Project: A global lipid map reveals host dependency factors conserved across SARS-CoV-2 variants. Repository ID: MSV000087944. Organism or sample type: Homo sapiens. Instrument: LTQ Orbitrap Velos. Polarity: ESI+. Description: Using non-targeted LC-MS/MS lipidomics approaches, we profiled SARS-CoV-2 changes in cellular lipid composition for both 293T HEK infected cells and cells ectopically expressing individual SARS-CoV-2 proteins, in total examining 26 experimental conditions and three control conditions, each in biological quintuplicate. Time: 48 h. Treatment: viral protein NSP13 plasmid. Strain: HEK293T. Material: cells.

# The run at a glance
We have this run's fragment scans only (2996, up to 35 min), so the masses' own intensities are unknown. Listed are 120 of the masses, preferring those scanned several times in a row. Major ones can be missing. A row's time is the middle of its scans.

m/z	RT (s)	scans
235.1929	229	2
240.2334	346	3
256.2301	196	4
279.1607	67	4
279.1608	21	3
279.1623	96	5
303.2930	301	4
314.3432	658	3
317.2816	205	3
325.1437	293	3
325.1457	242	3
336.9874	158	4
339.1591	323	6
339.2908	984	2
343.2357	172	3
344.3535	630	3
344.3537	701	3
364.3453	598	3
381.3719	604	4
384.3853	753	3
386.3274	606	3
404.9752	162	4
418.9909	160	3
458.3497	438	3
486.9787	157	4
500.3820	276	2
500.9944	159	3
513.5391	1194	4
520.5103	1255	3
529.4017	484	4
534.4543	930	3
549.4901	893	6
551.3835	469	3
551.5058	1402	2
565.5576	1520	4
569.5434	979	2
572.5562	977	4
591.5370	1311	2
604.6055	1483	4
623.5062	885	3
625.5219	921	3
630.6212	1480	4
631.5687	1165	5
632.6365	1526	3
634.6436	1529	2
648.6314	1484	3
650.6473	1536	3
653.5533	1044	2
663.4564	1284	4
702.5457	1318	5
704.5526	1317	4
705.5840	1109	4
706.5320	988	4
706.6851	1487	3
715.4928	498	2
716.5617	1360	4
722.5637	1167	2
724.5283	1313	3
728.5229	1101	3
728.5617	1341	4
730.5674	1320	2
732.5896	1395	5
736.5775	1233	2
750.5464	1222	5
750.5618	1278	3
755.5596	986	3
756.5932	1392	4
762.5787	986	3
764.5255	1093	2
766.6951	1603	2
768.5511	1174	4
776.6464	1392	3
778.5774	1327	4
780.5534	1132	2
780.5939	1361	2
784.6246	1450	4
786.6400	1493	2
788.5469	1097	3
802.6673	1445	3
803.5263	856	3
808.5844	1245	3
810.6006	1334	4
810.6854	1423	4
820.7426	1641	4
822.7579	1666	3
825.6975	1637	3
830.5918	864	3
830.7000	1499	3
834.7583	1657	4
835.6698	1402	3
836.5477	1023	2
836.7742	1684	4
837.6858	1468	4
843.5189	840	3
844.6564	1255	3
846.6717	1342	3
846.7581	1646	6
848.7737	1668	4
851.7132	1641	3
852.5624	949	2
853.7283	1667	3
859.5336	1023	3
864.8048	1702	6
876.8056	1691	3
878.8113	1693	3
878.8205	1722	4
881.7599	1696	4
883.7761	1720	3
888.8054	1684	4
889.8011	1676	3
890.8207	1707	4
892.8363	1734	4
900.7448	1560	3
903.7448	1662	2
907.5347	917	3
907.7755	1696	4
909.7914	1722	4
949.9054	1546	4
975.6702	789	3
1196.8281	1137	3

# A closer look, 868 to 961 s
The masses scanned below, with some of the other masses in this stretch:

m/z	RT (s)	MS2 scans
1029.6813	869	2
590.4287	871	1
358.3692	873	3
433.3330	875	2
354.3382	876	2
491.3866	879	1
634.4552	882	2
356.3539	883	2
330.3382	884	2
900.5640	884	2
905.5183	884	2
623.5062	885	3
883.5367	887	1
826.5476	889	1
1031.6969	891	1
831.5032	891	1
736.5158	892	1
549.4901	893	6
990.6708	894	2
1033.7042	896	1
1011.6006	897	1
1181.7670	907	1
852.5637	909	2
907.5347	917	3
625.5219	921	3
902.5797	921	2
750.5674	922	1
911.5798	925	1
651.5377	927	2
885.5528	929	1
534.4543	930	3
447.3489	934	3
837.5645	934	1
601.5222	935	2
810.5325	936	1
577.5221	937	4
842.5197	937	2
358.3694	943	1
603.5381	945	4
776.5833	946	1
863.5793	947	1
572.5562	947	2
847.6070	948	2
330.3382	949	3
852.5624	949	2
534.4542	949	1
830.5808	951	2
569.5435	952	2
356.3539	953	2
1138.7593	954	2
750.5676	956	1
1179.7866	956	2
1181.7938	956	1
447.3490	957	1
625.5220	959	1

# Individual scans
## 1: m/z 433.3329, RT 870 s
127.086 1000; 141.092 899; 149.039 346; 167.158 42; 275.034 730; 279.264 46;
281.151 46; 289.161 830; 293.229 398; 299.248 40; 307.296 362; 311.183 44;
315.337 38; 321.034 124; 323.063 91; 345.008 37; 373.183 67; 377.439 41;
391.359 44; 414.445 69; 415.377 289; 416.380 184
Best ion formula, uncertain: C27H45O4+. Some main peaks are unassigned, so the spectrum may be mixed.

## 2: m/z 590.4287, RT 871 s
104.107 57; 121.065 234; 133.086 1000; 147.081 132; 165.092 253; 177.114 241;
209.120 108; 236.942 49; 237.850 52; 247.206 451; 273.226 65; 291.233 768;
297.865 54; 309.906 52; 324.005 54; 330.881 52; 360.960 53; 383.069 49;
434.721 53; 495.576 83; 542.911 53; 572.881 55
[M+NH4]+ of C31H56O9; a weak lead is CCCCCCCCCc1ccc(OCCOCCOCCOCCOCCOCCOCCOCCO)cc1 or something close to it.
Possible structures for C31H56O9 [M+NH4]+ (probability): CCCCCCCCCc1ccc(OCCOCCOCCOCCOCCOCCOCCOCCO)cc1 33%; CCC(C)CCC(CC)c1ccc(OCCOCCOCCOCCOCCOCCOCCOCCO)cc1 4%; CCCCCCC(C)(C)c1ccc(OCCOCCOCCOCCOCCOCCOCCOCCO)cc1 4%; CCCCC(CCCC)c1ccc(OCCOCCOCCOCCOCCOCCOCCOCCO)cc1 3%; other 56%
Peak assignments: 291.233 C19H31O2+; 247.206 C17H27O+; 209.120 C15H15N+•; 165.092 C10H13O2+; 147.081 C10H11O+; 121.065 C8H9O+

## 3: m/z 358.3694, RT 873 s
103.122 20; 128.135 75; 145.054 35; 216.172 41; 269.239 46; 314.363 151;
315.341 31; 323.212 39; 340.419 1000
Best ion formula, uncertain: C22H48NO2+. Some main peaks are unassigned, so the spectrum may be mixed.

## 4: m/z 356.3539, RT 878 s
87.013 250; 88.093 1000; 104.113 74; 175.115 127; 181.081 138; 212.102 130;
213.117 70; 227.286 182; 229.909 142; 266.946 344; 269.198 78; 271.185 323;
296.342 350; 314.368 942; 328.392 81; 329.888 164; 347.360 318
Best ion formula, uncertain: C22H46NO2+.

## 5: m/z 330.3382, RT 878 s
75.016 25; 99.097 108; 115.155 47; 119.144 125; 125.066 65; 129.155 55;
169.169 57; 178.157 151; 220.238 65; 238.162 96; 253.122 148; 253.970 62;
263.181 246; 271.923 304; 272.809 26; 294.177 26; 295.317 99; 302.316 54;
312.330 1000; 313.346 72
Best ion formula, uncertain: C20H44NO2+. Some main peaks are unassigned, so the spectrum may be mixed.

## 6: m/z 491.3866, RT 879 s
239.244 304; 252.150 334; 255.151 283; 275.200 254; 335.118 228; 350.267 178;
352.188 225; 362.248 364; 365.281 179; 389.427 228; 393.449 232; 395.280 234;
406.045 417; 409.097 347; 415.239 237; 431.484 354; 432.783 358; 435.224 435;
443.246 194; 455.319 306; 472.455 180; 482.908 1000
Best ion formula, uncertain: C29H51N2O4+. A better scan would help confirm this. Some main peaks are unassigned, so the spectrum may be mixed.

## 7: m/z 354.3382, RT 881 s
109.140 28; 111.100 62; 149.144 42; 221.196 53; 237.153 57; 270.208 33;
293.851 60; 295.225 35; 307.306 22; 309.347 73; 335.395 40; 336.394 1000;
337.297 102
Best ion formula, uncertain: C22H44NO2+. Some main peaks are unassigned, so the spectrum may be mixed.

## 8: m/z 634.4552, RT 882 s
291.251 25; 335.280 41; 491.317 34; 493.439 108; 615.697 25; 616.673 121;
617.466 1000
Ion formula C33H64NO10+; adduct and structure open. A better scan would help confirm this. Some main peaks are unassigned, so the spectrum may be mixed.

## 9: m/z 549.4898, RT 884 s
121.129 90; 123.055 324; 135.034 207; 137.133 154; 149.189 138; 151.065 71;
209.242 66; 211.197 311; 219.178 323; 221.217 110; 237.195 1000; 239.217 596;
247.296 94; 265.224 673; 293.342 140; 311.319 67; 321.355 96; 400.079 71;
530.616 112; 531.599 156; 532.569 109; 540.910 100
Ion formula C35H65O4+; adduct and structure open. A better scan would help confirm this. Some main peaks are unassigned, so the spectrum may be mixed.

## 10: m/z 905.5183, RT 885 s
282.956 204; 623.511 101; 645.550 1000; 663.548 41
Lipid PI 38:6 (C47H79O13P, [M+Na]+); chains and positions are not fixed. A better scan would help confirm this.
Peak assignments: 645.550 C41H73O5+; 623.511 C34H71O9+

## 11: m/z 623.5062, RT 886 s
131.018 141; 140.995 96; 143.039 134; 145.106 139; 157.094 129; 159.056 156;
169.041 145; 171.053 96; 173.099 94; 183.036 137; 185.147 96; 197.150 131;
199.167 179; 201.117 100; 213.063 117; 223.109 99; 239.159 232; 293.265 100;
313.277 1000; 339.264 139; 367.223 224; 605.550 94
Ion formula C41H67O4+; adduct and structure open. A better scan would help confirm this. Some main peaks are unassigned, so the spectrum may be mixed.

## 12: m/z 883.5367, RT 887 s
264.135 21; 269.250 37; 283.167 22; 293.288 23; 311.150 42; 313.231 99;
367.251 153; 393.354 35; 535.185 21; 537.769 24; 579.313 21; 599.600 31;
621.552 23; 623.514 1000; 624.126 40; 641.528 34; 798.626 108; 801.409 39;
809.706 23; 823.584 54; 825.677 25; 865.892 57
Appears at about the same time as scan 10, and together they fit one molecule, C47H79O13P, as [M+Na]+ there and [M+H]+ here. Likely the lipid PI 38:6 (C47H79O13P, [M+H]+).
Peak assignments: 623.514 C34H71O9+; 311.150 C16H23O6+

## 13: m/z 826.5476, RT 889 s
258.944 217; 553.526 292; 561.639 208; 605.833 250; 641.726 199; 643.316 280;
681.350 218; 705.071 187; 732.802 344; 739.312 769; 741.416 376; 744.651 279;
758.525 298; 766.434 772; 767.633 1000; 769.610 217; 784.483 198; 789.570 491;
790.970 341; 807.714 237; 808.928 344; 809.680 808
Best ion formula, uncertain: C41H81NO13P+. This ion alone may not settle the call. Some main peaks are unassigned, so the spectrum may be mixed.

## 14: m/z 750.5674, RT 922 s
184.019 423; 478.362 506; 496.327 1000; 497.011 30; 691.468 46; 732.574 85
Best ion formula, uncertain: C40H81NO9P+. A better scan would help confirm this. Some main peaks are unassigned, so the spectrum may be mixed.

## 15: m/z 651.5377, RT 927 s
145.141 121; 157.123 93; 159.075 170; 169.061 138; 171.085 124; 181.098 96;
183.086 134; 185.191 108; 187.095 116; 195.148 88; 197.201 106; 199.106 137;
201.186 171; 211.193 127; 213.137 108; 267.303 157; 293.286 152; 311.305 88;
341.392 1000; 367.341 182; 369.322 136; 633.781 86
Ion formula C43H71O4+; adduct and structure open. A better scan would help confirm this. Some main peaks are unassigned, so the spectrum may be mixed.

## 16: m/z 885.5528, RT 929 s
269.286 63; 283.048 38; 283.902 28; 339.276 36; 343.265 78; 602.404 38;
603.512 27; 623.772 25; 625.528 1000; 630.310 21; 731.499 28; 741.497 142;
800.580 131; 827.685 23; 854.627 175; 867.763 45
Best ion formula, uncertain: C47H82O13P+.

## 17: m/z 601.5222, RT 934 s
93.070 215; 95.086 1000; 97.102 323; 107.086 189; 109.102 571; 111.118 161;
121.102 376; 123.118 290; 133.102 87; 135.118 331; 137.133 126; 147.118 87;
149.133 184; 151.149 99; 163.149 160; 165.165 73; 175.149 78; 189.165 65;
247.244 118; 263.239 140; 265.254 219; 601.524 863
Likely formula C39H70O5 ([M+H-H2O]+, ion C39H69O4+).
Peak assignments: 601.524 precursor; 265.254 C18H33O+; 263.239 C18H31O+; 189.165 C14H21+; 175.149 C13H19+; 165.165 C12H21+; 163.149 C12H19+; 151.149 C11H19+; 149.133 C11H17+; 147.118 C11H15+; 137.133 C10H17+; 135.118 C10H15+; 133.102 C10H13+; 123.118 C9H15+; 121.102 C9H13+; 111.118 C8H15+; 109.102 C8H13+; 107.086 C8H11+; 97.102 C7H13+; 95.086 C7H11+; 93.070 C7H9+

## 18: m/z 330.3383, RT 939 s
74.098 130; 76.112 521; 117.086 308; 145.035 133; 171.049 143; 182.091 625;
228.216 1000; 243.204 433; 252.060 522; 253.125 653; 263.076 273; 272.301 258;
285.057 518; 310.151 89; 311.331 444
Best ion formula, uncertain: C20H44NO2+. Some main peaks are unassigned, so the spectrum may be mixed.

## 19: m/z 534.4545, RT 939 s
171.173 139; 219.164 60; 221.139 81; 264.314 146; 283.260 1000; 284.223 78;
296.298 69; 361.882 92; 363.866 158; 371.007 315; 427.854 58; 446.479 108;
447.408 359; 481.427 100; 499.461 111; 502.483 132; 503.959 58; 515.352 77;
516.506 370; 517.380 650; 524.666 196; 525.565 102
Best ion formula, uncertain: C33H60NO4+. A better scan would help confirm this. Some main peaks are unassigned, so the spectrum may be mixed.

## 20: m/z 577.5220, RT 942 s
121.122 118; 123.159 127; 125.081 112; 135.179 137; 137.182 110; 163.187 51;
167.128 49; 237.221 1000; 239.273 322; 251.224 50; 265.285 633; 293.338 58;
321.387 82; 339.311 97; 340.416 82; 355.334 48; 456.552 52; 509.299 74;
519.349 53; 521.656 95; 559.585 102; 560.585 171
Best ion formula, uncertain: C37H69O4+.

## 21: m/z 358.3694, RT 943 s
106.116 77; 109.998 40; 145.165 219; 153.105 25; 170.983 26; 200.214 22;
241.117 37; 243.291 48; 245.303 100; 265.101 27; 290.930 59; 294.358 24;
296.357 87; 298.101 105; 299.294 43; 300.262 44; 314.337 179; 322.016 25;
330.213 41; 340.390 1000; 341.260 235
Best ion formula, uncertain: C22H48NO2+.

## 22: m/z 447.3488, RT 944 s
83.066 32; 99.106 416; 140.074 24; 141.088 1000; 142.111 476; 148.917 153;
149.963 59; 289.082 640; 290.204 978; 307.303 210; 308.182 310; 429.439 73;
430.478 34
Best ion formula, uncertain: C28H47O4+. A better scan would help confirm this. Some main peaks are unassigned, so the spectrum may be mixed.

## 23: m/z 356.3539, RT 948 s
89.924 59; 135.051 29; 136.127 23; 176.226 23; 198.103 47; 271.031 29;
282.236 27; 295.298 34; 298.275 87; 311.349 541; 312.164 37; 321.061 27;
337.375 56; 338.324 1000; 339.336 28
Best ion formula, uncertain: C22H46NO2+. Some main peaks are unassigned, so the spectrum may be mixed.

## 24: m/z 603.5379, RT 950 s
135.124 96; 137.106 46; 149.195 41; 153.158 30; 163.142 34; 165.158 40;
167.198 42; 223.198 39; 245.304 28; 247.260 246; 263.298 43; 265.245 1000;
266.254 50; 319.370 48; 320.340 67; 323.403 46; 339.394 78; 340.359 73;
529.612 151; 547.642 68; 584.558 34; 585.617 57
Ion formula C39H71O4+; adduct and structure open. A better scan would help confirm this. Some main peaks are unassigned, so the spectrum may be mixed.

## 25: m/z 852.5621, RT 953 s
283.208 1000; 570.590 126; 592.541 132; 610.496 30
Likely the lipid PI 34:2 (C43H79O13P, [M+NH4]+). A better scan would help confirm this.
Peak assignments: 283.208 C20H27O+

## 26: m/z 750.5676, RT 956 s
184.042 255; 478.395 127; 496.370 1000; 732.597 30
Best ion formula, uncertain: C40H81NO9P+. A better scan would help confirm this.

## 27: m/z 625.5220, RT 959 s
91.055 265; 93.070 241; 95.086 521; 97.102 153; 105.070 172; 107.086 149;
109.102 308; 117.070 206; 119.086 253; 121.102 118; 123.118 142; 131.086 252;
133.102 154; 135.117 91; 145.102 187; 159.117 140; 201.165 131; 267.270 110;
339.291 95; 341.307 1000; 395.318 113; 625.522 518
Best ion formula, uncertain: C41H69O4+.
Peak assignments: 625.522 precursor; 395.318 C24H43O4+; 341.307 C21H41O3+; 339.291 C21H39O3+; 267.270 C18H35O+; 201.165 C15H21+; 159.117 C12H15+; 145.102 C11H13+; 135.117 C10H15+; 133.102 C10H13+; 131.086 C10H11+; 123.118 C9H15+; 121.102 C9H13+; 119.086 C9H11+; 117.070 C9H9+; 109.102 C8H13+; 107.086 C8H11+; 105.070 C8H9+; 97.102 C7H13+; 95.086 C7H11+; 93.070 C7H9+; 91.055 C7H7+

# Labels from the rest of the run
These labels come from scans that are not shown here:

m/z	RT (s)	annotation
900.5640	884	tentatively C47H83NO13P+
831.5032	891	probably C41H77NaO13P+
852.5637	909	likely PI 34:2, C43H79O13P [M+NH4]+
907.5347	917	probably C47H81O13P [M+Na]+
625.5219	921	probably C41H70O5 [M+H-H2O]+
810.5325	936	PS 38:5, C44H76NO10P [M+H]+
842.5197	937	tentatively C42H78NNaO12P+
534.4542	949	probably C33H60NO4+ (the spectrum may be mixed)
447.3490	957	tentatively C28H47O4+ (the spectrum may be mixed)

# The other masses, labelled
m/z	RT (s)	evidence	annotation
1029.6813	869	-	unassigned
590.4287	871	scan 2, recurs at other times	tentatively CCCCCCCCCc1ccc(OCCOCCOCCOCCOCCOCCOCCOCCO)cc1 or an isomer, C31H56O9 [M+NH4]+, usually a lab contaminant (perhaps background, or a peak's tail)
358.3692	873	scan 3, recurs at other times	tentatively C22H48NO2+ (the spectrum may be mixed) (perhaps background, or a peak's tail)
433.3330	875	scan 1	tentatively C27H45O4+ (the spectrum may be mixed)
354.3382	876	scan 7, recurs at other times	tentatively C22H44NO2+ (the spectrum may be mixed) (perhaps background, or a peak's tail)
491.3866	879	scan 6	tentatively C29H51N2O4+ (the spectrum may be mixed)
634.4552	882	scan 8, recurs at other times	probably C33H64NO10+ (the spectrum may be mixed) (perhaps background, or a peak's tail)
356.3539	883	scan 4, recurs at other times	tentatively C22H46NO2+ (perhaps background, or a peak's tail)
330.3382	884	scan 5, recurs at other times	tentatively C20H44NO2+ (the spectrum may be mixed) (perhaps background, or a peak's tail)
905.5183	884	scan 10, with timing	probably [M+Na]+ of the molecule that gives 883.5367 (likely PI 38:6)
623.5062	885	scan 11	probably C41H67O4+ (the spectrum may be mixed)
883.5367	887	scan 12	likely PI 38:6, C47H79O13P [M+H]+
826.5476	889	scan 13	tentatively C41H81NO13P+ (the spectrum may be mixed)
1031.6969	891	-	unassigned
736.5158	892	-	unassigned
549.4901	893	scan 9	probably C35H65O4+ (the spectrum may be mixed)
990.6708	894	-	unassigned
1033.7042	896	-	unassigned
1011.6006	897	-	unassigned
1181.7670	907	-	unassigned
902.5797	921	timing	probably [M+NH4]+ of the molecule that gives 907.5347 (C47H81O13P)
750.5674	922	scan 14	tentatively C40H81NO9P+ (the spectrum may be mixed)
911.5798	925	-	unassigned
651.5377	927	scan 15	probably C43H71O4+ (the spectrum may be mixed)
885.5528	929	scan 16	tentatively C47H82O13P+
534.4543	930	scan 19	tentatively C33H60NO4+ (the spectrum may be mixed)
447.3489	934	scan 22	tentatively C28H47O4+ (the spectrum may be mixed)
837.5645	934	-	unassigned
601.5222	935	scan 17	probably C39H70O5 [M+H-H2O]+
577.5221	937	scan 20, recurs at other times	tentatively C37H69O4+ (perhaps background, or a peak's tail)
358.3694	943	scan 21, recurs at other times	tentatively C22H48NO2+ (perhaps background, or a peak's tail)
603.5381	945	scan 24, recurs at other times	probably C39H71O4+ (the spectrum may be mixed) (perhaps background, or a peak's tail)
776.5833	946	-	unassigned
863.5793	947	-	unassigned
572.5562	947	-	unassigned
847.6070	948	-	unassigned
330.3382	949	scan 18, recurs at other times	tentatively C20H44NO2+ (the spectrum may be mixed) (perhaps background, or a peak's tail)
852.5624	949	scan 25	likely PI 34:2, C43H79O13P [M+NH4]+
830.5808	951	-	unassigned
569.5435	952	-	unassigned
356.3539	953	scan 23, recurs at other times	tentatively C22H46NO2+ (the spectrum may be mixed) (perhaps background, or a peak's tail)
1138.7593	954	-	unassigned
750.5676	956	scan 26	tentatively C40H81NO9P+
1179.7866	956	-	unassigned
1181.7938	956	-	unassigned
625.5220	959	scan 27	tentatively C41H69O4+

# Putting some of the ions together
- At 887 s, 2 masses probably come from one molecule, likely PI 38:6 (C47H79O13P): 883.5367 [M+H]+ and 905.5183 [M+Na]+.
- At 917 s, 2 masses probably come from one molecule, C47H81O13P: 907.5347 [M+Na]+ and 902.5797 [M+NH4]+.